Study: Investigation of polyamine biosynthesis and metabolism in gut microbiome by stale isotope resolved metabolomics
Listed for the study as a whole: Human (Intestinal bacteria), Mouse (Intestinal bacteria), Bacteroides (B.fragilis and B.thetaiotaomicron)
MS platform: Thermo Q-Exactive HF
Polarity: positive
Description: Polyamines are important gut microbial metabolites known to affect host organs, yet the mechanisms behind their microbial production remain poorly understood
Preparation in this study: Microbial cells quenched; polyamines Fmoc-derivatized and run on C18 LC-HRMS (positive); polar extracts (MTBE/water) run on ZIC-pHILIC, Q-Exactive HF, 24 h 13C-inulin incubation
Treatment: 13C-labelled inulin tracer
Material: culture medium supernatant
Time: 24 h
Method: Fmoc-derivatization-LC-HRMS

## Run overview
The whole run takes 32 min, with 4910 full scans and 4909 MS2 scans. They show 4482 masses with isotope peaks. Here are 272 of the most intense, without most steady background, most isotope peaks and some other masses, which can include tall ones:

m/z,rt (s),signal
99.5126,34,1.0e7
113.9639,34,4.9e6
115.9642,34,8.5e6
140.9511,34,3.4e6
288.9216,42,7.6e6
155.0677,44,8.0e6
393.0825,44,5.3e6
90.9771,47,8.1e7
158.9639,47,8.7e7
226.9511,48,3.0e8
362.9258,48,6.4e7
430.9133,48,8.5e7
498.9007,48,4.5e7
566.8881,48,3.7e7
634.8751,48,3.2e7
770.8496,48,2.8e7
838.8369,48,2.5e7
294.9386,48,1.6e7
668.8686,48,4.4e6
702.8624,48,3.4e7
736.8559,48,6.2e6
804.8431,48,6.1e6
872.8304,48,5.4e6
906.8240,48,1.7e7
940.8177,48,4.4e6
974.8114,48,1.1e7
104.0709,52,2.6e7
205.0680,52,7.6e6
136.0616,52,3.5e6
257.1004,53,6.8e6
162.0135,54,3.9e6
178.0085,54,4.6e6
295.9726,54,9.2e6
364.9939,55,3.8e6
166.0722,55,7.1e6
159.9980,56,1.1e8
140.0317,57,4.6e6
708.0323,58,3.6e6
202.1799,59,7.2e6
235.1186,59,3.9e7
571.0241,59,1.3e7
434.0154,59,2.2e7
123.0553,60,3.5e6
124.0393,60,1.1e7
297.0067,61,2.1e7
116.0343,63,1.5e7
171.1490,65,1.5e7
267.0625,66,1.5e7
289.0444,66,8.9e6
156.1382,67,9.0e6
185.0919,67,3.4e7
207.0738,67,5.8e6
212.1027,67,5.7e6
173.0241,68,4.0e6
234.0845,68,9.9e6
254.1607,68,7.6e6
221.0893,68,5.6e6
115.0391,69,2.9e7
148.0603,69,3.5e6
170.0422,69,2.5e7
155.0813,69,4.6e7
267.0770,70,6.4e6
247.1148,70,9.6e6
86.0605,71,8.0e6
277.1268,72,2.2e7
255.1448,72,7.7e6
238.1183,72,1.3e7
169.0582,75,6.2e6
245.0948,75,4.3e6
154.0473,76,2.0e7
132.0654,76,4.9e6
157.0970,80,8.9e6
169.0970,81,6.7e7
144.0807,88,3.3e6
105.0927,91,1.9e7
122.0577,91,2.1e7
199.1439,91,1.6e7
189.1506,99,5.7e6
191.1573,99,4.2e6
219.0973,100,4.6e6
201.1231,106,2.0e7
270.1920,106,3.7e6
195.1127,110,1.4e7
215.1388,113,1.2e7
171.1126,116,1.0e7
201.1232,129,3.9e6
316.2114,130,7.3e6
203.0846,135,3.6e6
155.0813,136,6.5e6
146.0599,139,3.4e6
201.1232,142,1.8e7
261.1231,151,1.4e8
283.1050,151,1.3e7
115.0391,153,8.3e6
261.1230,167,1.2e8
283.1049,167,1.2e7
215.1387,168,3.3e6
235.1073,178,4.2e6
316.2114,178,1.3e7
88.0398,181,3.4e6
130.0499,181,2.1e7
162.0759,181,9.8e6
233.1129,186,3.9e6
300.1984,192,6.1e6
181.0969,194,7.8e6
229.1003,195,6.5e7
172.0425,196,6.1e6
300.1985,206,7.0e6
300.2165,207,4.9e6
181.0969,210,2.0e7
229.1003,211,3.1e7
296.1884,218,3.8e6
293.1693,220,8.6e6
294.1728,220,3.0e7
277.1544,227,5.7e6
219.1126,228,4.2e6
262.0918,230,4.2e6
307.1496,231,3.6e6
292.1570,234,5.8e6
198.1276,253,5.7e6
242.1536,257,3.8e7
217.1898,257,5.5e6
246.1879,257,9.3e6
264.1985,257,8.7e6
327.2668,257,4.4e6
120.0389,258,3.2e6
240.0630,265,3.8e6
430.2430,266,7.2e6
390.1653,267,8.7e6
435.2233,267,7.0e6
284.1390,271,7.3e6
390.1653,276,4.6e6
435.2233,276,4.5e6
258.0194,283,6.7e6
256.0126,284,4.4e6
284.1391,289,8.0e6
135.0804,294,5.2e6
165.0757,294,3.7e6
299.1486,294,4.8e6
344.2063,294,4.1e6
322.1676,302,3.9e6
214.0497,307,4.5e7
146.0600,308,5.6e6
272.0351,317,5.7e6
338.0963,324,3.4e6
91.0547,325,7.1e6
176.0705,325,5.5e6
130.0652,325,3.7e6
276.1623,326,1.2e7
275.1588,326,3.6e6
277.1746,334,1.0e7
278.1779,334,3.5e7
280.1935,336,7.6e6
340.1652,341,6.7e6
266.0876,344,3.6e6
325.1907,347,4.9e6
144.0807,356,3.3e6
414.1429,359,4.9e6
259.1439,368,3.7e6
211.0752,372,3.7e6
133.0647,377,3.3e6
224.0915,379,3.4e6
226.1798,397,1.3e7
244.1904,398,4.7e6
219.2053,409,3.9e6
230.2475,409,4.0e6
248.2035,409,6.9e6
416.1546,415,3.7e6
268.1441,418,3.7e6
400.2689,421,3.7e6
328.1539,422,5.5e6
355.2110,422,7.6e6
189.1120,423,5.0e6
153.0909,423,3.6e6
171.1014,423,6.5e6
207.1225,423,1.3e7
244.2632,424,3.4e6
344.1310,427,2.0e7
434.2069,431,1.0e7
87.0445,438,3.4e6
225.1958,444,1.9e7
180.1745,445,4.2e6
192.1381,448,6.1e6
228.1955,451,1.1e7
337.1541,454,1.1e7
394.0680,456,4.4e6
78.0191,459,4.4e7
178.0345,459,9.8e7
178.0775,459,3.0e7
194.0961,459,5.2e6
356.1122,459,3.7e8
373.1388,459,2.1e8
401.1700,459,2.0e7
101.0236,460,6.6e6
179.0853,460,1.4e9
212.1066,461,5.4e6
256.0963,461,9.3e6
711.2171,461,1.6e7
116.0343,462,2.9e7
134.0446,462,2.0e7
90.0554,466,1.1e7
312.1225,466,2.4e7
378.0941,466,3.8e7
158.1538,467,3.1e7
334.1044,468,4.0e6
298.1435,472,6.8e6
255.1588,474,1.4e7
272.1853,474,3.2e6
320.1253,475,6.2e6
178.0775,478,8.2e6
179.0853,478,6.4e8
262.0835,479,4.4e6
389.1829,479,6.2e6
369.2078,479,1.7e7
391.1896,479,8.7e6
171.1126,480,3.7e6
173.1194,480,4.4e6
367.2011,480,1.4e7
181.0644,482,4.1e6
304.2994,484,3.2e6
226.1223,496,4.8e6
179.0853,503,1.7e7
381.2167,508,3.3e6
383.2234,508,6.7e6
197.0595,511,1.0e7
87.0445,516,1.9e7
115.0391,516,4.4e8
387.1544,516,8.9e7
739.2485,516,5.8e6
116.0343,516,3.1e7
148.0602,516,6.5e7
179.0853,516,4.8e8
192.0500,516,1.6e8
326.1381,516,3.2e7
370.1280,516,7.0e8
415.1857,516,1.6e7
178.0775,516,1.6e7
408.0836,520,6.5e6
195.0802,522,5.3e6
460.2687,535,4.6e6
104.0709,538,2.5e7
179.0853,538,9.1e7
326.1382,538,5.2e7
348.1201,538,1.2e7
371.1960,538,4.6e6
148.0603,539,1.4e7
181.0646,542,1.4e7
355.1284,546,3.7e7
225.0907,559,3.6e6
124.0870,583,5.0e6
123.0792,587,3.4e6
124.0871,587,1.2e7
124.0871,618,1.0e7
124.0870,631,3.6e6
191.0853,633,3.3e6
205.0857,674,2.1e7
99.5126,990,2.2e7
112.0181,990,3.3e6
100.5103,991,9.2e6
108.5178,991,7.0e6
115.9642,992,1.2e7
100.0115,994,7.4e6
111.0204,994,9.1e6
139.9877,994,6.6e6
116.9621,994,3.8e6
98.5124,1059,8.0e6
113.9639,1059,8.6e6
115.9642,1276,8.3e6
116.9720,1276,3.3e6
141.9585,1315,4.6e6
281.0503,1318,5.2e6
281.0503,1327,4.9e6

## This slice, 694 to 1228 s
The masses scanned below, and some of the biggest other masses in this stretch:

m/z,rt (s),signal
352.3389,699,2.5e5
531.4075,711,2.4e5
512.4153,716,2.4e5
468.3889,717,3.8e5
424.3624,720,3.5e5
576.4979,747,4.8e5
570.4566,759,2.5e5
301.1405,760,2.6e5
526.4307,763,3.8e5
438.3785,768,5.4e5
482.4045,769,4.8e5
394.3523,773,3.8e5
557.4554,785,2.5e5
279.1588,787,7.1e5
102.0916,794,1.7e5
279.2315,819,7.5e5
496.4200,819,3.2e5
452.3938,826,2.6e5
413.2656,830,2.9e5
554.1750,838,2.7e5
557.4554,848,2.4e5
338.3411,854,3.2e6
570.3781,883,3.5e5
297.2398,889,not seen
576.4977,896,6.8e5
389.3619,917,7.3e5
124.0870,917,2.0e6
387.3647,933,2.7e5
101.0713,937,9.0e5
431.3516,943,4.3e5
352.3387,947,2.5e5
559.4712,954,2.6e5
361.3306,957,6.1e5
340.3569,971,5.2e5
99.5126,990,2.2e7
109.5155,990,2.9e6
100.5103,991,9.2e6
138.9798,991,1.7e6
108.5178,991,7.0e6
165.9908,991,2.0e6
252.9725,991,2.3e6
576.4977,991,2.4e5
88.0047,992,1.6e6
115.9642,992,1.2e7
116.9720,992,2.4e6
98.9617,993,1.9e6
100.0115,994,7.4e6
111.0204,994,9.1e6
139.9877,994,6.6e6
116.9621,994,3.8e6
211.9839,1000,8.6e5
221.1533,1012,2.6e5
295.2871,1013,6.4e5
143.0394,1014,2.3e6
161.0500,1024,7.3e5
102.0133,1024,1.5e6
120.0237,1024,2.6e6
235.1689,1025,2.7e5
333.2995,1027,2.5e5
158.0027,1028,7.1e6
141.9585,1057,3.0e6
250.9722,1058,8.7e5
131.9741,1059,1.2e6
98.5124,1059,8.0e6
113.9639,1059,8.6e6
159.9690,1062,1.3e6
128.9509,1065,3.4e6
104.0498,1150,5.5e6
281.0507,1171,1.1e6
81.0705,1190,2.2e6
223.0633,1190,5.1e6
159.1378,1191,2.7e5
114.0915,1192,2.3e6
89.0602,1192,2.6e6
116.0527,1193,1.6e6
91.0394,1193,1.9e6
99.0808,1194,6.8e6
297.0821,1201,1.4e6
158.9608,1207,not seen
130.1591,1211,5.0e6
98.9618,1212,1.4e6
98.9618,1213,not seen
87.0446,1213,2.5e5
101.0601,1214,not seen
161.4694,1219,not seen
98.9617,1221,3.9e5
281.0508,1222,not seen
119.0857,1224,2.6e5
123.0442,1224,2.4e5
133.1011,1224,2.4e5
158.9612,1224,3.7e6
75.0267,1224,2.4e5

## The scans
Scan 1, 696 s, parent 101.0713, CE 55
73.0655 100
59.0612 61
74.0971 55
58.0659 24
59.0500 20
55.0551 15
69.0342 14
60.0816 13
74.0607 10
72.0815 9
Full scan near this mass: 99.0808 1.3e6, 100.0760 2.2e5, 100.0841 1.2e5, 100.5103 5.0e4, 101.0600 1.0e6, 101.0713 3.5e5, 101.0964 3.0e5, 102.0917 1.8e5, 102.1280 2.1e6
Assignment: Losses from the precursor: C2H2O to 59.0612. By mass alone: 74.0607 C3H8NO+. Formula: undetermined. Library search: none. The spectrum may be mixed.

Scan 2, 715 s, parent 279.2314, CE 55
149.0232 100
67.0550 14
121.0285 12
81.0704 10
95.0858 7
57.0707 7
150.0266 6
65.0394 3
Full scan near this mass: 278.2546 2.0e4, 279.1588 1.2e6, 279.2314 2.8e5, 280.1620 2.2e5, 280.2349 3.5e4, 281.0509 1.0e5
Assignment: Composition C18H31O2+; not identified further. Some main peaks are unassigned, so the spectrum may be mixed. The spectrum may be mixed.

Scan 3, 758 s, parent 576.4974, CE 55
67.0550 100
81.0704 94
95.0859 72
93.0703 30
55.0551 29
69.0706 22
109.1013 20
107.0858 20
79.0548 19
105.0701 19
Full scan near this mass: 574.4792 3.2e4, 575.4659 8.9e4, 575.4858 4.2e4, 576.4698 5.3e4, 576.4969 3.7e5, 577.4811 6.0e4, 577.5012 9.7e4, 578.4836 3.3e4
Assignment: A weak lead: FA 36:5;O2, C36H62O4, [M+NH4]+.
Assigned peaks: 55.0551: C4H7+ | 67.0550: C5H7+ | 69.0706: C5H9+ | 79.0548: C6H7+ | 81.0704: C6H9+ | 93.0703: C7H9+ | 95.0859: C7H11+ | 105.0701: C8H9+ | 107.0858: C8H11+ | 109.1013: C8H13+

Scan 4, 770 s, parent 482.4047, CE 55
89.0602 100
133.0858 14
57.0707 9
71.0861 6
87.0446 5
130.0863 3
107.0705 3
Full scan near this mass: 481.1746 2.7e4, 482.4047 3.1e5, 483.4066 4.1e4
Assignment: Likely formula C25H52O7 ([M+NH4]+, ion C25H56NO7+). Class: Organooxygen compounds.
Ranked candidates for C25H52O7 [M+NH4]+: CCCCCCCCCCCCCOCCOCCOCCOCCOCCOCCO, p=0.51 | CC(C)CCCCCCCCCCOCCOCCOCCOCCOCCOCCO, p=0.04 | something else, p=0.45
Assigned peaks: 57.0707: C4H9+ | 71.0861: C5H11+ | 87.0446: C4H7O2+

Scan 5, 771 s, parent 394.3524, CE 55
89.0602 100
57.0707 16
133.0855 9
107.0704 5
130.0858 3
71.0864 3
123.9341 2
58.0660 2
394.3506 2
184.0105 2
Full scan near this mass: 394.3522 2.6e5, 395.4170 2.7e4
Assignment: Likely formula C21H44O5 ([M+NH4]+, ion C21H48NO5+). Class: Organooxygen compounds.
Ranked candidates for C21H44O5 [M+NH4]+: 2-[2-[2-(2-tridecoxyethoxy)ethoxy]ethoxy]ethanol, CCCCCCCCCCCCCOCCOCCOCCOCCO, p=0.48 | something else, p=0.52
Assigned peaks: 57.0707: C4H9+ | 107.0704: C4H11O3+ | 394.3506: C21H48NO5+ (precursor)

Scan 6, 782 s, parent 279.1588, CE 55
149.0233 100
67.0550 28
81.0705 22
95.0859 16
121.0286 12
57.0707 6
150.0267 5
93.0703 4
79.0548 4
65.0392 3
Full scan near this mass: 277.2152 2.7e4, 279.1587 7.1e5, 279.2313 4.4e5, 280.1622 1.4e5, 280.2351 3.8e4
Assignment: Putatively Dibutyl phthalate (C16H22O4, [M+H]+): CCCCOC(=O)c1ccccc1C(=O)OCCCC No standard was run, so an isomer is possible. Class: Benzenoids > Benzene and substituted derivatives.
Assigned peaks: 57.0707: C4H9+ | 67.0550: C5H7+ | 79.0548: C6H7+ | 81.0705: C6H9+ (loss of C10H14O4) | 95.0859: C7H11+ (loss of C9H12O4) | 121.0286: C7H5O2+ (loss of C9H18O2) | 149.0233: C8H5O3+ (loss of C8H18O)

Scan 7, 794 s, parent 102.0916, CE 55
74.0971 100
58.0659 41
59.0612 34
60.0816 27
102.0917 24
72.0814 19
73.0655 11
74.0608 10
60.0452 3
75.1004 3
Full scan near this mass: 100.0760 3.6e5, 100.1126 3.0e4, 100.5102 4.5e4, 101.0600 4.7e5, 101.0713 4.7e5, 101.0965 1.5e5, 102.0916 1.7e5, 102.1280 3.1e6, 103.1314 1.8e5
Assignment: Composition C5H12NO+; not identified further.
Assigned peaks: 58.0659: C3H8N+ (loss of C2H4O) | 60.0816: C3H10N+ (loss of C2H2O) | 72.0814: C4H10N+ (loss of CH2O) | 73.0655: C4H9O+ (loss of CH3N) | 74.0608: C3H8NO+ (loss of C2H4) | 74.0971: C4H12N+ (loss of CO) | 102.0917: C5H12NO+ (precursor)

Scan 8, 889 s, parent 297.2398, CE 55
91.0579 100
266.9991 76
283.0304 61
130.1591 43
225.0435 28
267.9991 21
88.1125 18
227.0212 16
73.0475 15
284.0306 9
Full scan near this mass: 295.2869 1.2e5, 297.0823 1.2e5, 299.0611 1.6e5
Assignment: By mass alone: 130.1591 C8H20N+, 88.1125 C5H14N+. Formula: undetermined. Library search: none.

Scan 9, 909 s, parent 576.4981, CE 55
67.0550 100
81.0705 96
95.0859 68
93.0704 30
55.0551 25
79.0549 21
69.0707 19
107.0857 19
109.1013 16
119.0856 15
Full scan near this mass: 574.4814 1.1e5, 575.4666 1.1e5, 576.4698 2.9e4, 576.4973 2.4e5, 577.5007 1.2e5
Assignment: A weak lead: FA 36:5;O2, C36H62O4, [M+NH4]+.
Assigned peaks: 55.0551: C4H7+ | 67.0550: C5H7+ | 69.0707: C5H9+ | 79.0549: C6H7+ | 81.0705: C6H9+ | 93.0704: C7H9+ | 95.0859: C7H11+ | 107.0857: C8H11+ | 109.1013: C8H13+ | 119.0856: C9H11+

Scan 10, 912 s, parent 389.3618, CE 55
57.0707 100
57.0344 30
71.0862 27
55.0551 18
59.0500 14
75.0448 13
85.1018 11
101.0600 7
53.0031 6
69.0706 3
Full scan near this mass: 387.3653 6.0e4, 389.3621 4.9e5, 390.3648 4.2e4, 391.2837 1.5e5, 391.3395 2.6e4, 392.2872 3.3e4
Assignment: Likely formula C23H48O4 ([M+H]+, ion C23H49O4+). Class: Glycerolipids.
Ranked candidates for C23H48O4 [M+H]+: CCCCCCCCCCCCCCCCCCOCC(O)COCCO (in silico), p=0.08 | 3-(2-octadecoxyethoxy)propane-1,2-diol, CCCCCCCCCCCCCCCCCCOCCOCC(O)CO, p=0.06 | CC(C)CCCCCCCCCCCCCCCOCC(O)COCCO (in silico), p=0.04 | something else, p=0.82
Assigned peaks: 53.0031: C3HO+ | 55.0551: C4H7+ | 57.0344: C3H5O+ | 57.0707: C4H9+ | 59.0500: C3H7O+ | 71.0862: C5H11+ | 75.0448: C3H7O2+ | 85.1018: C6H13+ | 101.0600: C5H9O2+

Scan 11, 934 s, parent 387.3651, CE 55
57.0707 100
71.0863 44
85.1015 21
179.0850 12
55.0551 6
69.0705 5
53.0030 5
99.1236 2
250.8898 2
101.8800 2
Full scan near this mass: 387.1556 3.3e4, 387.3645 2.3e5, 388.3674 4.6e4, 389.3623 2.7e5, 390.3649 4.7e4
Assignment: Ion formula probably C24H51OS+.
Ranked candidates for C24H50OS [M+H]+: 1-dodecylsulfinyldodecane, CCCCCCCCCCCCS(=O)CCCCCCCCCCCC, p=0.46 | something else, p=0.54
Assigned peaks: 55.0551: C4H7+ | 57.0707: C4H9+ | 69.0705: C5H9+ | 71.0863: C5H11+ | 85.1015: C6H13+

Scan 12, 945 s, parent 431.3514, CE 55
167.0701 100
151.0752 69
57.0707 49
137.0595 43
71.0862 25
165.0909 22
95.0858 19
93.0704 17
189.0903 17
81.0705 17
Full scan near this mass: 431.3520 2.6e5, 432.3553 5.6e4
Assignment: Ion formula probably C28H47O3+.
Ranked candidates for C28H46O3 [M+H]+: CC(=CCC1=C(O)C(C)=C(C)C(=O)C1=O)CCCC(C)CCCC(C)CCCC(C)C, p=0.09 | CC1=C(C)C2=C(CCC(C)(CCCC(C)CCCC(C)CCCC(C)C)O2)C(=O)C1=O, p=0.07 | COC1=C(CC=C(C)CCCC(C)CCCC(C)CCCC(C)C)C(=O)C(C)=CC1=O, p=0.04 | Cc1c(O)cc2c(c1C)OC(C)(CCCC(C)CCCC(C)CCCC(C)C)CC2=O, p=0.03 | something else, p=0.77
Assigned peaks: 57.0707: C4H9+ | 71.0862: C5H11+ | 81.0705: C6H9+ | 93.0704: C7H9+ | 95.0858: C7H11+ | 137.0595: C8H9O2+ | 151.0752: C9H11O2+ | 165.0909: C10H13O2+ | 167.0701: C9H11O3+

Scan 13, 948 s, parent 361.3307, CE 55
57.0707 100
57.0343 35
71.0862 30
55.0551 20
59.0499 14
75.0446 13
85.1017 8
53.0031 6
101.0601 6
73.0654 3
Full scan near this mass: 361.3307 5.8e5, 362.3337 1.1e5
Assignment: Likely formula C21H44O4 ([M+H]+, ion C21H45O4+). Class: Glycerolipids.
Ranked candidates for C21H44O4 [M+H]+: 1-hexadecoxy-3-(2-hydroxyethoxy)propan-2-ol, CCCCCCCCCCCCCCCCOCC(O)COCCO, p=0.44 | 3-(2-hexadecoxyethoxy)propane-1,2-diol, CCCCCCCCCCCCCCCCOCCOCC(O)CO, p=0.06 | CCCCCCCCCCCCCCCCOCC(CO)OCCO (in silico), p=0.03 | something else, p=0.47
Assigned peaks: 53.0031: C3HO+ | 55.0551: C4H7+ | 57.0343: C3H5O+ | 57.0707: C4H9+ | 59.0499: C3H7O+ | 71.0862: C5H11+ | 75.0446: C3H7O2+ | 85.1017: C6H13+ | 101.0601: C5H9O2+

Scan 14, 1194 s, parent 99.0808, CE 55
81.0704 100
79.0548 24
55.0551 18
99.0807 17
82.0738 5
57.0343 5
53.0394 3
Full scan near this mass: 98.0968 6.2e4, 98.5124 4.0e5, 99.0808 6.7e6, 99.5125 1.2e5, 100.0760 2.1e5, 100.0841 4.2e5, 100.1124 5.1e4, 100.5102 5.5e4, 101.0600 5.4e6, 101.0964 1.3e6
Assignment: Likely formula C6H10O ([M+H]+, ion C6H11O+).
Ranked candidates for C6H10O [M+H]+: Cyclohexanone, O=C1CCCCC1, p=0.25 | 3-methylcyclopentanone, CC1CCC(=O)C1, p=0.08 | 4-hexen-3-one, CC=CC(=O)CC, p=0.07 | something else, p=0.60
Assigned peaks: 55.0551: C4H7+ (loss of C2H4O) | 57.0343: C3H5O+ (loss of C3H6) | 81.0704: C6H9+ (loss of H2O) | 99.0807: C6H11O+ (precursor)

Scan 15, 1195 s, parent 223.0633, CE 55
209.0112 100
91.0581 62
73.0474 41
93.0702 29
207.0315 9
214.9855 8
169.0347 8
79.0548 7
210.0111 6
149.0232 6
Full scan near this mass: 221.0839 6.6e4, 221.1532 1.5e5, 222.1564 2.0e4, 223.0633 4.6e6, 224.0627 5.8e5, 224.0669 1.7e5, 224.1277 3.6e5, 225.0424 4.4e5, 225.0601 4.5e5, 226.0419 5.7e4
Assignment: By mass alone: 93.0702 C7H9+, 79.0548 C6H7+. Formula: undetermined. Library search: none.

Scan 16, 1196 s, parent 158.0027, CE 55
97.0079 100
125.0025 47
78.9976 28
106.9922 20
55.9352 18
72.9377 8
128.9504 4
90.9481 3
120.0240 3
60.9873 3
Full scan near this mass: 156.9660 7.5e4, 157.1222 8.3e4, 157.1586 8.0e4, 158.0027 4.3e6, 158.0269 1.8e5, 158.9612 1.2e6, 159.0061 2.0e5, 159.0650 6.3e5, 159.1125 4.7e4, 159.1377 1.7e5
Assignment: Likely inorganic or metal-containing ion. A better scan would help confirm this.

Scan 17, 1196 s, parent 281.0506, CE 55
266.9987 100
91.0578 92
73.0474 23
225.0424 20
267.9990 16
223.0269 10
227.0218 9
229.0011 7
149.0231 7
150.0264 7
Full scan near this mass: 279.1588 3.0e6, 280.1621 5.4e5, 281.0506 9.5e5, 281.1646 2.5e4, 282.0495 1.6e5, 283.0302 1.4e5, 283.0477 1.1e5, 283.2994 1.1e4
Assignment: Likely siloxane background ion.

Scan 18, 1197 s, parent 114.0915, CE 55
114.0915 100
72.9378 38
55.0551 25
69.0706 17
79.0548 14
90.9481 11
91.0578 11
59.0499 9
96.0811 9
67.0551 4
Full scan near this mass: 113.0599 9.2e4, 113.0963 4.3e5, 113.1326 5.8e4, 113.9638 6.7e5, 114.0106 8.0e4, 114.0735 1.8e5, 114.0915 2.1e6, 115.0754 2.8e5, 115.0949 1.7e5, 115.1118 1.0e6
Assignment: Likely formula C6H11NO ([M+H]+, ion C6H12NO+).
Ranked candidates for C6H11NO [M+H]+: Caprolactam, OC1=NCCCCC1, p=0.30 | something else, p=0.70
Assigned peaks: 55.0551: C4H7+ (loss of C2H5NO) | 59.0499: C3H7O+ (loss of C3H5N) | 67.0551: C5H7+ (loss of CH5NO) | 69.0706: C5H9+ (loss of CH3NO) | 79.0548: C6H7+ (loss of H2O + NH3) | 96.0811: C6H10N+ (loss of H2O) | 114.0915: C6H12NO+ (precursor)

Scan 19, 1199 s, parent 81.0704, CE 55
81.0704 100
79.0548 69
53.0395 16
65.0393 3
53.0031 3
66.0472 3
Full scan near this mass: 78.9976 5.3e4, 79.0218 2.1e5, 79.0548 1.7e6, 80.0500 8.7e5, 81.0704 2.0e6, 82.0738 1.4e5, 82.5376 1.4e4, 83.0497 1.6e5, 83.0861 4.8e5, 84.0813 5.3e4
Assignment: Losses from the precursor: C2H4 to 53.0395. By mass alone: 79.0548 C6H7+. Formula: undetermined. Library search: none.

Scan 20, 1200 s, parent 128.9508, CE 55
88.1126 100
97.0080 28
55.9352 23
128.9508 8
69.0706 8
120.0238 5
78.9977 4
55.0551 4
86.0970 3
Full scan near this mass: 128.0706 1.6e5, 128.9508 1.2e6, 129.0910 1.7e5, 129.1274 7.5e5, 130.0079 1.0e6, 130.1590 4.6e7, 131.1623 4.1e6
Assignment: Reads as iron adduct ion (FeC2H3NO2+). A better scan would help confirm this.

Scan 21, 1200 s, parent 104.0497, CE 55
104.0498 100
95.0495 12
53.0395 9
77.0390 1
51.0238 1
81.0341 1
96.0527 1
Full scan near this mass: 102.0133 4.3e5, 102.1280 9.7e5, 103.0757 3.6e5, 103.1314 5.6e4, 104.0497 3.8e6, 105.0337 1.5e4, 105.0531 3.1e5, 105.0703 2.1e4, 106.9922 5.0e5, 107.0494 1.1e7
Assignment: Composition C7H6N+; not identified further.

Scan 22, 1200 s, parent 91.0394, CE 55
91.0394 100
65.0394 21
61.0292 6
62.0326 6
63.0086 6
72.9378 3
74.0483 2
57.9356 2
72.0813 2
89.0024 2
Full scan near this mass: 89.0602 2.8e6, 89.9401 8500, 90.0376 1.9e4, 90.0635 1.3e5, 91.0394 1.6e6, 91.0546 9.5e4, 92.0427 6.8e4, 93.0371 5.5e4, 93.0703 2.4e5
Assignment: Losses from the precursor: C2H4 to 63.0086, CH2O to 61.0292. Formula: undetermined. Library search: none.

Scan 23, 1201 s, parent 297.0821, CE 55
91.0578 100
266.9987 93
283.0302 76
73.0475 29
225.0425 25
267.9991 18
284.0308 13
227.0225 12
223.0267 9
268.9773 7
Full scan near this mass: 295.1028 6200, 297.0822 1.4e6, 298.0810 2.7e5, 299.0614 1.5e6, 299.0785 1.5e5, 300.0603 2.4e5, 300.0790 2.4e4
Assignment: Likely siloxane background ion.

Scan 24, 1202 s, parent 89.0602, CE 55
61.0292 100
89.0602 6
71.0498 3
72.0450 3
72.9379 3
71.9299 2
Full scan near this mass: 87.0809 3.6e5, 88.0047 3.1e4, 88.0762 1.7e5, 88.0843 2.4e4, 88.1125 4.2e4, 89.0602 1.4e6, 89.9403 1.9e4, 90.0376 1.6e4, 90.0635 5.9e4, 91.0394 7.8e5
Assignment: Likely formula C4H8O2 ([M+H]+, ion C4H9O2+).
Ranked candidates for C4H8O2 [M+H]+: Ethyl acetate, CCOC(C)=O, p=0.41 | 2-methoxy-3-methyloxirane, COC1OC1C, p=0.05 | 2-methyloxetan-2-ol, CC1(O)CCO1, p=0.04 | something else, p=0.50
Assigned peaks: 61.0292: C2H5O2+ (loss of C2H4) | 89.0602: C4H9O2+ (precursor)

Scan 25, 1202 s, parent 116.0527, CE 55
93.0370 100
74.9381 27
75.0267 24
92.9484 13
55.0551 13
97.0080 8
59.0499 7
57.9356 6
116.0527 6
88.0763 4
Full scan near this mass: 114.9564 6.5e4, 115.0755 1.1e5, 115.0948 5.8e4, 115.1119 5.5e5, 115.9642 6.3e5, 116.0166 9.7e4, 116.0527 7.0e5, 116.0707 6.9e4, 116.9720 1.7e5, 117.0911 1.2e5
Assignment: Ion formula probably C5H10NS+. Some main peaks are unassigned, so the spectrum may be mixed. The spectrum may be mixed.

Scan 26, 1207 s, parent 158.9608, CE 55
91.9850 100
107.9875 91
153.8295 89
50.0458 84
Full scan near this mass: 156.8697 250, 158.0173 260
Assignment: Likely inorganic or metal-containing ion.

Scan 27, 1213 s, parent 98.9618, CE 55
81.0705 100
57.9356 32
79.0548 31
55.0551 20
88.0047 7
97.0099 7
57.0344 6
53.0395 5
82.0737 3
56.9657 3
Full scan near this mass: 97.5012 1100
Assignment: Formula: undetermined. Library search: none.

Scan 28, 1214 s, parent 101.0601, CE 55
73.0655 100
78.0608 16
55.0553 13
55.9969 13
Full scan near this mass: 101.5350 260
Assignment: Ion formula probably C5H9O2+.
Ranked candidates for C5H10O3 [M+H-H2O]+: Ethyl lactate, CCOC(=O)C(C)O, p=0.26 | something else, p=0.74
Assigned peaks: 73.0655: C4H9O+ (loss of CO)

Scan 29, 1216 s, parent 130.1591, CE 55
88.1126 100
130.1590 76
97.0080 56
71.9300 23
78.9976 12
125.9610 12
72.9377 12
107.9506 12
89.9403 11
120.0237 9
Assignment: Composition C8H20N+; not identified further.

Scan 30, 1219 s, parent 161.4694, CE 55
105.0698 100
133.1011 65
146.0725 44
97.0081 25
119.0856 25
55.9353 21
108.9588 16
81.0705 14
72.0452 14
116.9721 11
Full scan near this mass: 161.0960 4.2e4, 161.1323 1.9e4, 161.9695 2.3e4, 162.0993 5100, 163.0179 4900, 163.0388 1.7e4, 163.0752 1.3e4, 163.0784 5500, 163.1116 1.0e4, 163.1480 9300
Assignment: Formula: undetermined. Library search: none.

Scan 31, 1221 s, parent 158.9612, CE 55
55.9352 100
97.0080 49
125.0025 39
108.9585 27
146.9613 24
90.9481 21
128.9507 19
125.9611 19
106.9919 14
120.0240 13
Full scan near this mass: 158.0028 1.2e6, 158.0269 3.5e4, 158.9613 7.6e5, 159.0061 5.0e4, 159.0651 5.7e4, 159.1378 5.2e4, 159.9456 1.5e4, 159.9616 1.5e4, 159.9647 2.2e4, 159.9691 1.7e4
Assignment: Likely inorganic or metal-containing ion.

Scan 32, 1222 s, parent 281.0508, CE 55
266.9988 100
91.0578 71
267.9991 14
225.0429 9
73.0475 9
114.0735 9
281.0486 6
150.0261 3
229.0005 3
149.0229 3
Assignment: Likely siloxane background ion.

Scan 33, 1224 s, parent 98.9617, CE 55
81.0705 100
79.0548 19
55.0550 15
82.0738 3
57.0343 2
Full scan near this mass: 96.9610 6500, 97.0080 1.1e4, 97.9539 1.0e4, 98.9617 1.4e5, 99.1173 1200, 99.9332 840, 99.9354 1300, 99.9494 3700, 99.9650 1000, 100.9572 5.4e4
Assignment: Formula: undetermined. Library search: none.

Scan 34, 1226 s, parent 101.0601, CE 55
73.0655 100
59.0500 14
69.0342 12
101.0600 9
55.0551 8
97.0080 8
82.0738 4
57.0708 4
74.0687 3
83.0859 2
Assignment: Ion formula probably C5H9O2+.
Ranked candidates for C5H8O2 [M+H]+: Acetylacetone, CC(=O)CC(C)=O, p=0.28 | something else, p=0.72
Assigned peaks: 55.0551: C4H7+ (loss of CH2O2) | 59.0500: C3H7O+ (loss of C2H2O) | 69.0342: C4H5O+ (loss of CH4O) | 73.0655: C4H9O+ (loss of CO) | 101.0600: C5H9O2+ (precursor)

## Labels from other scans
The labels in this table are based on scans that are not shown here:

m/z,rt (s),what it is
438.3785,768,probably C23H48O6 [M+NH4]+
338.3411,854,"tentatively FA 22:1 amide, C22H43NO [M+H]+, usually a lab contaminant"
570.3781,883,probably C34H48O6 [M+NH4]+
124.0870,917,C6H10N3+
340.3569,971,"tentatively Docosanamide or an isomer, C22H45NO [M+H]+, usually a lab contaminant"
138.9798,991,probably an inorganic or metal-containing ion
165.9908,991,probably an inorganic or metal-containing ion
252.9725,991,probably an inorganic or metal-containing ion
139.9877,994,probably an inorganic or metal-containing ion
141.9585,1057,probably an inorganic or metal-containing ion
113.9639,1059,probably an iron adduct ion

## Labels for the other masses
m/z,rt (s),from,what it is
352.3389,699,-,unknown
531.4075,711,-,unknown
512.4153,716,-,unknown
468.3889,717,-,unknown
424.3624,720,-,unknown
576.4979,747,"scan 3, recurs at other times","tentatively FA 36:5;O2, C36H62O4 [M+NH4]+ (perhaps background, or a peak's tail)"
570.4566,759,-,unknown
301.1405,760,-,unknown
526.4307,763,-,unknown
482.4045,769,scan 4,probably C25H52O7 [M+NH4]+
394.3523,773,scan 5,probably C21H44O5 [M+NH4]+
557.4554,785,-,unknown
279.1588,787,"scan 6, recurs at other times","putatively Dibutyl phthalate or an isomer, C16H22O4 [M+H]+, usually a lab contaminant (perhaps background, or a peak's tail)"
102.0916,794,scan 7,C5H12NO+
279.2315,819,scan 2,probably C18H31O2+ (the spectrum may be mixed)
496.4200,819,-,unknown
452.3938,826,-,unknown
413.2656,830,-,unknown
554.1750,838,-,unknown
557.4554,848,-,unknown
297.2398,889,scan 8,unknown
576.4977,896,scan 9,"tentatively FA 36:5;O2, C36H62O4 [M+NH4]+"
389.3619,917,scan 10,probably C23H48O4 [M+H]+
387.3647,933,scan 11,tentatively C24H51OS+
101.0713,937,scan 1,unknown
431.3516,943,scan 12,tentatively C28H47O3+
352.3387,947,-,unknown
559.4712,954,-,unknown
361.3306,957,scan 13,probably C21H44O4 [M+H]+
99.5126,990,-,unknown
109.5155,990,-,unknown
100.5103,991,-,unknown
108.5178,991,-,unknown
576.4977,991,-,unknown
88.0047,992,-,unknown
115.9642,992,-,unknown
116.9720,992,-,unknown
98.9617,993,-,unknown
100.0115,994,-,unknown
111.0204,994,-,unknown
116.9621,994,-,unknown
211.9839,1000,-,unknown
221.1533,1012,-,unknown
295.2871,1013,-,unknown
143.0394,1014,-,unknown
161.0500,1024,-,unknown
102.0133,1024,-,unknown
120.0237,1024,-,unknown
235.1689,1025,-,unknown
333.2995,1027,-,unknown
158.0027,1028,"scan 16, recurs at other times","probably an inorganic or metal-containing ion (perhaps background, or a peak's tail)"
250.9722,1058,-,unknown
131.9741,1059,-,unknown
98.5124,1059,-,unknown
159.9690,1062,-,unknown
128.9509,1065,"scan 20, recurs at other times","probably an iron adduct ion (perhaps background, or a peak's tail)"
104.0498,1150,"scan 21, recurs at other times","probably C7H6N+ (perhaps background, or a peak's tail)"
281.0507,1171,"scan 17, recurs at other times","probably a siloxane background ion (perhaps background, or a peak's tail)"
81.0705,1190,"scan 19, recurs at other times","unknown (perhaps background, or a peak's tail)"
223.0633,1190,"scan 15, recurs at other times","unknown (perhaps background, or a peak's tail)"
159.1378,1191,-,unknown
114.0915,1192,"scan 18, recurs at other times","probably C6H11NO [M+H]+ (perhaps background, or a peak's tail)"
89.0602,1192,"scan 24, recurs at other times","probably C4H8O2 [M+H]+ (perhaps background, or a peak's tail)"
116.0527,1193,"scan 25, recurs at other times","tentatively C5H10NS+ (the spectrum may be mixed) (perhaps background, or a peak's tail)"
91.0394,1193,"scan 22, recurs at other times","unknown (perhaps background, or a peak's tail)"
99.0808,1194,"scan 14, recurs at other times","probably C6H10O [M+H]+ (perhaps background, or a peak's tail)"
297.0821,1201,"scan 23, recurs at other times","probably a siloxane background ion (perhaps background, or a peak's tail)"
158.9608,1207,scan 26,"probably an inorganic or metal-containing ion (not in the survey scan, so doubtful)"
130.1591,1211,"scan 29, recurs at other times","probably C8H20N+ (perhaps background, or a peak's tail)"
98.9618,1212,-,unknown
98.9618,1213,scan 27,unknown
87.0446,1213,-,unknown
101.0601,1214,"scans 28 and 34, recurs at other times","tentatively C5H9O2+ (not in the survey scan, so doubtful) (perhaps background, or a peak's tail)"
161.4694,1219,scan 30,unknown
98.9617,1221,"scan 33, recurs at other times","unknown (perhaps background, or a peak's tail)"
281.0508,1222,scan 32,"probably a siloxane background ion (not in the survey scan, so doubtful)"
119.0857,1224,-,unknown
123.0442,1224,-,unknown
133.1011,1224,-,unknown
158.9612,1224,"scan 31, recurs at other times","probably an inorganic or metal-containing ion (perhaps background, or a peak's tail)"
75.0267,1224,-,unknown